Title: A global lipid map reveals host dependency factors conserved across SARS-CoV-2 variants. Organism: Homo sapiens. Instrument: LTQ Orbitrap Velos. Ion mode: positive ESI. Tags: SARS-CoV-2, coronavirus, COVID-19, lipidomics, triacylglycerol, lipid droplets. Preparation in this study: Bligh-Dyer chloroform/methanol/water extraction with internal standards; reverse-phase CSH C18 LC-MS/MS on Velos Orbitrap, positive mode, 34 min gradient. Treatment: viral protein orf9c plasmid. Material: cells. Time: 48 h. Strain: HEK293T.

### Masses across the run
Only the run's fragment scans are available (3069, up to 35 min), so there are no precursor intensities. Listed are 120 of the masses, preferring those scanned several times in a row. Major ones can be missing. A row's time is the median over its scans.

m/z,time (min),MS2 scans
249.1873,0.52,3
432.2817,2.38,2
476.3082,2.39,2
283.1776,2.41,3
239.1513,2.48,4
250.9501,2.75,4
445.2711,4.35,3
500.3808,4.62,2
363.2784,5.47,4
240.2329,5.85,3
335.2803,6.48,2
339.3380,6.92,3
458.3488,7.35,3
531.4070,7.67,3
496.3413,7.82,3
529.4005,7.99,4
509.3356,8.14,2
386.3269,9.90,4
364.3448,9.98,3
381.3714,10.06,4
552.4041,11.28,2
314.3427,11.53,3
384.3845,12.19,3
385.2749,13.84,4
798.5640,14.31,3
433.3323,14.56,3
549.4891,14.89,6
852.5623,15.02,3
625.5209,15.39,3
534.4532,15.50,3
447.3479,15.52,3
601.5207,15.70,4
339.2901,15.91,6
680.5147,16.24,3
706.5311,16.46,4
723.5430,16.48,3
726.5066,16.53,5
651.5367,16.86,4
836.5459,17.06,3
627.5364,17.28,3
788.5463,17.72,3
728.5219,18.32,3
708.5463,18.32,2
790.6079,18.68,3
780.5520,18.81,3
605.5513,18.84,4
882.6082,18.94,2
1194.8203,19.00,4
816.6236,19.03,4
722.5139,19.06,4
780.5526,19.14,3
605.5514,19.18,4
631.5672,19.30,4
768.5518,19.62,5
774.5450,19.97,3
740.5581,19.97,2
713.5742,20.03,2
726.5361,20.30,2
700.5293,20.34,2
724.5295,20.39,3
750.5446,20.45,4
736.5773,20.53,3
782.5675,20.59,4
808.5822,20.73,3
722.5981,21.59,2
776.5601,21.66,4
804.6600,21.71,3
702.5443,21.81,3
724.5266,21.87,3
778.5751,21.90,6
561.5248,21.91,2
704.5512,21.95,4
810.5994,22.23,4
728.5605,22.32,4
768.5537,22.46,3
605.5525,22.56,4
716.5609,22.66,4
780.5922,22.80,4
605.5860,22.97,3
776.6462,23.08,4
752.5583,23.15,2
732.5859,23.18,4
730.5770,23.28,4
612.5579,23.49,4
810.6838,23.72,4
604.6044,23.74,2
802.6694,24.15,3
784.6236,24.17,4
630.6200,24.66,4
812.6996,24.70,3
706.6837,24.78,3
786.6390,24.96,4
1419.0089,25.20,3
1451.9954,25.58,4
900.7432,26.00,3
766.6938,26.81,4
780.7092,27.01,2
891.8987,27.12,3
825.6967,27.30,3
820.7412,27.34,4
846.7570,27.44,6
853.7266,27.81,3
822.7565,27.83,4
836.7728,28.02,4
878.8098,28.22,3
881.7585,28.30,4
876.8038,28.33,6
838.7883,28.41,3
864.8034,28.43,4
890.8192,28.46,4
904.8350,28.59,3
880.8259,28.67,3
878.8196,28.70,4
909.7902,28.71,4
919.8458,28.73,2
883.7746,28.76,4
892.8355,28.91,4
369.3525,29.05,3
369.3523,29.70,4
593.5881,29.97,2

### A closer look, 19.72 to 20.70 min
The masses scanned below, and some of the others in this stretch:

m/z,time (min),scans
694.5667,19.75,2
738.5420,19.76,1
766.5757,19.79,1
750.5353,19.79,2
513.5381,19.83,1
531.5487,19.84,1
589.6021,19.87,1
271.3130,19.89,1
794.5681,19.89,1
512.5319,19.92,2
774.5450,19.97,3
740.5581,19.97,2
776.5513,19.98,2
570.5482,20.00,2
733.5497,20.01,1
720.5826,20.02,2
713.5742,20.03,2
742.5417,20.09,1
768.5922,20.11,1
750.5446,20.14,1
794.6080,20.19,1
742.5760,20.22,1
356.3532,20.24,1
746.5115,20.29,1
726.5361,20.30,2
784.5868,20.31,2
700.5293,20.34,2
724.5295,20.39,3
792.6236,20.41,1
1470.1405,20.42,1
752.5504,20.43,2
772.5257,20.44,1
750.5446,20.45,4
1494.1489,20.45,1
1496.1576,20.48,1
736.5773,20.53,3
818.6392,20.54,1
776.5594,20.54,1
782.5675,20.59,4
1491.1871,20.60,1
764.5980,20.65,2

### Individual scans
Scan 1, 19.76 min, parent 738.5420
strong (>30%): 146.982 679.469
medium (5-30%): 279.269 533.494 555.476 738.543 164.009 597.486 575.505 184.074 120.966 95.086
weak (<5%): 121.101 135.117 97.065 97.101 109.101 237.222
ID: Ion C40H78NNaO7P+, likely [M+Na]+ of C40H78NO7P; structure open. Likely class: Glycerophospholipids.
Fragment ions: 95.086 C7H11+ | 121.101 C9H13+ | 135.117 C10H15+ | 146.982 C2H5NaO4P+ | 164.009 C2H8NNaO4P+ | 279.269 C19H35O+ | 533.494 C35H65O3+ | 555.476 C35H64NaO3+ | 575.505 C37H67O4+ | 679.469 C37H69NaO7P+ loss of C3H9N | 738.543 C40H78NNaO7P+ (precursor)

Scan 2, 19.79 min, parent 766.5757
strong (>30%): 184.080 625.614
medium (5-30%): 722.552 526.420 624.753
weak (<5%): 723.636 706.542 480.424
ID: Best ion formula, uncertain: C44H81NO7P+.

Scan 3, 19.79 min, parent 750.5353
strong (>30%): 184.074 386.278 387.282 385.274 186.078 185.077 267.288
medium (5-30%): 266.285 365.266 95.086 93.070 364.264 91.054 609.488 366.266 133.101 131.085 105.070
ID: Fragments with one fitting formula: 133.101 C10H13+, 131.085 C10H11+, 105.070 C8H9+, 95.086 C7H11+, 93.070 C7H9+, 91.054 C7H7+.

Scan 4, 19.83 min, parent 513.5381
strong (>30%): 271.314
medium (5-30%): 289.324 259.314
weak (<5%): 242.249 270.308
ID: Likely inorganic or metal-containing ion. This scan alone may not settle the call.

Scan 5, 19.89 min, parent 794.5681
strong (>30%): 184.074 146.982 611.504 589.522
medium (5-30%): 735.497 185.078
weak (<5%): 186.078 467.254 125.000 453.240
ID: Best ion formula, uncertain: C43H82NNaO8P+. Likely class: Glycerophospholipids.
Fragment ions: 146.982 C2H5NaO4P+ | 589.522 C38H69O4+ | 735.497 C40H73NaO8P+ loss of C3H9N

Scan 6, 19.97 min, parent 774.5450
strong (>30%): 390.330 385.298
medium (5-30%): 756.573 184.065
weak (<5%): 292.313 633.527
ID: The ion is C45H77NO7P+. Likely class: Glycerophospholipids. This scan alone may not settle the call.
Fragment ions: 385.298 C25H39NO2+•

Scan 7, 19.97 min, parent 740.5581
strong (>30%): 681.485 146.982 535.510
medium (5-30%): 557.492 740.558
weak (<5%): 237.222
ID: Tentatively the lipid PC O-32:1 (C40H80NO7P, [M+Na]+).
Fragment ions: 146.982 C2H5NaO4P+ | 535.510 C35H67O3+ | 557.492 C35H66NaO3+ | 681.485 C37H71NaO7P+ loss of C3H9N | 740.558 C40H80NNaO7P+ (precursor)

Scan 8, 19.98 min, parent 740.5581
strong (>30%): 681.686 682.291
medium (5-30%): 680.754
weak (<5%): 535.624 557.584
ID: Best ion formula, uncertain: C40H80NNaO7P+. This scan alone may not settle the call. Some main peaks are unassigned, so the spectrum may be mixed.

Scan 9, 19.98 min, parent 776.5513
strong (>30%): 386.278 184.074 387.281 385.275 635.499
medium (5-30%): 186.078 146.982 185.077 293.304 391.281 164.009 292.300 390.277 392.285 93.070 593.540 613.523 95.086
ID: Fragments with one fitting formula: 95.086 C7H11+, 93.070 C7H9+.

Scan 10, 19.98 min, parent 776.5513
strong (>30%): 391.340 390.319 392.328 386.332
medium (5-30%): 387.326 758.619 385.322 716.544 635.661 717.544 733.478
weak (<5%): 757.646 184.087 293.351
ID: Best ion formula, uncertain: C45H77NO7P+. The selected precursor is its M+2 isotope peak.

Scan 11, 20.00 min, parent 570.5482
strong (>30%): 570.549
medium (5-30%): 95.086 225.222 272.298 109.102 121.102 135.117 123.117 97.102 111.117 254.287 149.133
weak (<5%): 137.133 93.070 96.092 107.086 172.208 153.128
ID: Fragments with one fitting formula: 153.128 C10H17O+, 149.133 C11H17+, 137.133 C10H17+, 135.117 C10H15+, 123.117 C9H15+, 121.102 C9H13+, 111.117 C8H15+, 109.102 C8H13+, 107.086 C8H11+, 97.102 C7H13+, 95.086 C7H11+, 93.070 C7H9+.

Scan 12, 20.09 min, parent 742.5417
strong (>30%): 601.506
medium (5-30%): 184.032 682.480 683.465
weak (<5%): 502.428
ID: Best ion formula, uncertain: C41H77NO8P+. This scan alone may not settle the call.

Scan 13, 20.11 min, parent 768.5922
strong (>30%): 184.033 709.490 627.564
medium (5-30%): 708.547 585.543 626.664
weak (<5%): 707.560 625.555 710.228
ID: Best ion formula, uncertain: C44H83NO7P+. This scan alone may not settle the call. Some main peaks are unassigned, so the spectrum may be mixed.

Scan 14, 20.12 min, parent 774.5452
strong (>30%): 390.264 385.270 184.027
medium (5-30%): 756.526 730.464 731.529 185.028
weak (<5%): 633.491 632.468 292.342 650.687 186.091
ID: Best ion formula, uncertain: C45H77NO7P+. This scan alone may not settle the call.
Fragment ions: 390.264 C23H36NO4+

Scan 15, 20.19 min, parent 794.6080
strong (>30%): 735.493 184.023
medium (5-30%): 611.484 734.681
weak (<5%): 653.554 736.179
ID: Best ion formula, uncertain: C46H85NO7P+. This scan alone may not settle the call.

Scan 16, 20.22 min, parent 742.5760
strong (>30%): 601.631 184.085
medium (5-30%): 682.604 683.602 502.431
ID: Best ion formula, uncertain: C42H81NO7P+. This scan alone may not settle the call.

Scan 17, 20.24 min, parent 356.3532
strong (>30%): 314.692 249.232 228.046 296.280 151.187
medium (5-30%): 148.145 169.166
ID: The ion is C22H46NO2+. Some main peaks are unassigned, so the spectrum may be mixed.

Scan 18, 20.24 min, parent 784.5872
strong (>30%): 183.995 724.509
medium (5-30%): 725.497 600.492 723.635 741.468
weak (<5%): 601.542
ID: Ion C44H83NO8P+, likely [M+H]+ of C44H82NO8P; structure open. Likely class: Glycerophospholipids. This scan alone may not settle the call.

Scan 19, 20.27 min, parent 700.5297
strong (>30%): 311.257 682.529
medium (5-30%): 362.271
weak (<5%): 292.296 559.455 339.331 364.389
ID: The ion is C39H75NO7P+. This scan alone may not settle the call.

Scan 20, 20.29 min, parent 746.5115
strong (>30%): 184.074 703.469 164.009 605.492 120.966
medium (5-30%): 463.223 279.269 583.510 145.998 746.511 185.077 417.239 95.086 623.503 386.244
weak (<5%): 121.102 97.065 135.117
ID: Best ion formula, uncertain: C41H74NNaO7P+. Likely class: Glycerophospholipids. This scan alone may not settle the call.
Fragment ions: 95.086 C7H11+ | 97.065 C6H9O+ | 121.102 C9H13+ | 135.117 C10H15+ | 145.998 C2H6NNaO3P+ | 164.009 C2H8NNaO4P+ | 279.269 C19H35O+ | 386.244 C18H38NNaO4P+ | 417.239 C19H39NaO6P+ | 463.223 C23H37NaO6P+ | 583.510 C39H67O3+ | 703.469 C39H69NaO7P+ loss of C2H5N | 746.511 C41H74NNaO7P+ (precursor)

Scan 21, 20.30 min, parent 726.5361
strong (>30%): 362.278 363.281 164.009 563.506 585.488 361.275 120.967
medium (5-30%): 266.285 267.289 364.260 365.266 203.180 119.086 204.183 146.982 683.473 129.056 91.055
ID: Best ion formula, uncertain: C41H75NO7P+. Likely class: Glycerophospholipids. The selected precursor is its M+2 isotope peak.

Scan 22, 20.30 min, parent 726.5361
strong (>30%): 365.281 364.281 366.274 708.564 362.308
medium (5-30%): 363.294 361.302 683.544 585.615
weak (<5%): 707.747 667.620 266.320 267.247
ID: Best ion formula, uncertain: C41H75NO7P+. The selected precursor is its M+2 isotope peak.

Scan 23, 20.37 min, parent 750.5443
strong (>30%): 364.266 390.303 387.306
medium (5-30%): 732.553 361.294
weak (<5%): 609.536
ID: Best ion formula, uncertain: C43H77NO7P+. This scan alone may not settle the call.

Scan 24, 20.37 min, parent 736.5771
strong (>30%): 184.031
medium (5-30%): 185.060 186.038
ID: Tentative formulas, best first: C40H82NO8S+, score 0.15.

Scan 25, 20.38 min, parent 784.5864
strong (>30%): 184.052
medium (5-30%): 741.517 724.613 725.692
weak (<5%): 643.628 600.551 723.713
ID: Ion C44H83NO8P+, likely [M+H]+ of C44H82NO8P; structure open. Likely class: Glycerophospholipids.

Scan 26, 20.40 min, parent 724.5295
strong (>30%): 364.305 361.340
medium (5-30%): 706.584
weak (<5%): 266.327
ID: The ion is C41H75NO7P+. This scan alone may not settle the call.

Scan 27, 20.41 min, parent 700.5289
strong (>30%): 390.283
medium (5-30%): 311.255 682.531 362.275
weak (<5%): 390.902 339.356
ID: The ion is C39H75NO7P+.

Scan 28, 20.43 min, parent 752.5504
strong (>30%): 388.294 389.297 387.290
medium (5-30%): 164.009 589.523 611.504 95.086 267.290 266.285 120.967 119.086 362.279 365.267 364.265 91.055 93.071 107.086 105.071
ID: Fragments with one fitting formula: 119.086 C9H11+, 107.086 C8H11+, 105.071 C8H9+, 95.086 C7H11+, 93.071 C7H9+, 91.055 C7H7+.

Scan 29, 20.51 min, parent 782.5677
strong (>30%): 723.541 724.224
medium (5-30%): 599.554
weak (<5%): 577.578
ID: Best ion formula, uncertain: C42H82NNaO8P+. This scan alone may not settle the call. Some main peaks are unassigned, so the spectrum may be mixed.

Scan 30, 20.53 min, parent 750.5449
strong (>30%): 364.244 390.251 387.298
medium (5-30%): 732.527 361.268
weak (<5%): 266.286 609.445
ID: Best ion formula, uncertain: C43H77NO7P+.

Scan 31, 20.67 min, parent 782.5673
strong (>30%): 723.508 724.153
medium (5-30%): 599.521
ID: Best ion formula, uncertain: C42H82NNaO8P+. This scan alone may not settle the call. Some main peaks are unassigned, so the spectrum may be mixed.

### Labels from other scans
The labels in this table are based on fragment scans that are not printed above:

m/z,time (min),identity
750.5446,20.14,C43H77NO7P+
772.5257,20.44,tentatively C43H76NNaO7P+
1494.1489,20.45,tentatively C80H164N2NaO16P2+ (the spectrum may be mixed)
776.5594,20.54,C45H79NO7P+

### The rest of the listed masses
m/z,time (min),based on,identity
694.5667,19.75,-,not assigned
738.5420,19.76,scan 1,probably C40H78NO7P [M+Na]+
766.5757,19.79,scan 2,tentatively C44H81NO7P+
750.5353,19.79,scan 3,not assigned
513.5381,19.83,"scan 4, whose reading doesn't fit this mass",not assigned
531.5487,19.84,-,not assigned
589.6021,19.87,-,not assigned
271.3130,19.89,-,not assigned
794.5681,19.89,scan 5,tentatively C43H82NNaO8P+
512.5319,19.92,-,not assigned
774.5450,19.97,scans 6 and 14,probably C45H77NO7P+
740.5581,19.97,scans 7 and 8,"tentatively PC O-32:1, C40H80NO7P [M+Na]+"
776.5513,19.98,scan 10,perhaps an isotope peak of C45H77NO7P+
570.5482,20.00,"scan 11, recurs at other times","not assigned (perhaps background, or a peak's tail)"
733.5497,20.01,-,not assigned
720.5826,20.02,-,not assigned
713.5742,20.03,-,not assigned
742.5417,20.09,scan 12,tentatively C41H77NO8P+
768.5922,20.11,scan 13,tentatively C44H83NO7P+ (the spectrum may be mixed)
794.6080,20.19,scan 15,tentatively C46H85NO7P+
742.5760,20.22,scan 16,tentatively C42H81NO7P+
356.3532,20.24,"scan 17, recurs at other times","probably C22H46NO2+ (the spectrum may be mixed) (perhaps background, or a peak's tail)"
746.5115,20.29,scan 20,tentatively C41H74NNaO7P+
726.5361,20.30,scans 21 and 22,perhaps an isotope peak of C41H75NO7P+
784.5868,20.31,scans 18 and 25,probably C44H82NO8P [M+H]+
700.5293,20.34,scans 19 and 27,probably C39H75NO7P+
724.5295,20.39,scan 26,probably C41H75NO7P+
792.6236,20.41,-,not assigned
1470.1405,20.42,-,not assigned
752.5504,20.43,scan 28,not assigned
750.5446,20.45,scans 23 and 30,tentatively C43H77NO7P+
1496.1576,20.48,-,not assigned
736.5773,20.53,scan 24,not assigned
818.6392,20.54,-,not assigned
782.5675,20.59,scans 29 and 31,tentatively C42H82NNaO8P+ (the spectrum may be mixed)
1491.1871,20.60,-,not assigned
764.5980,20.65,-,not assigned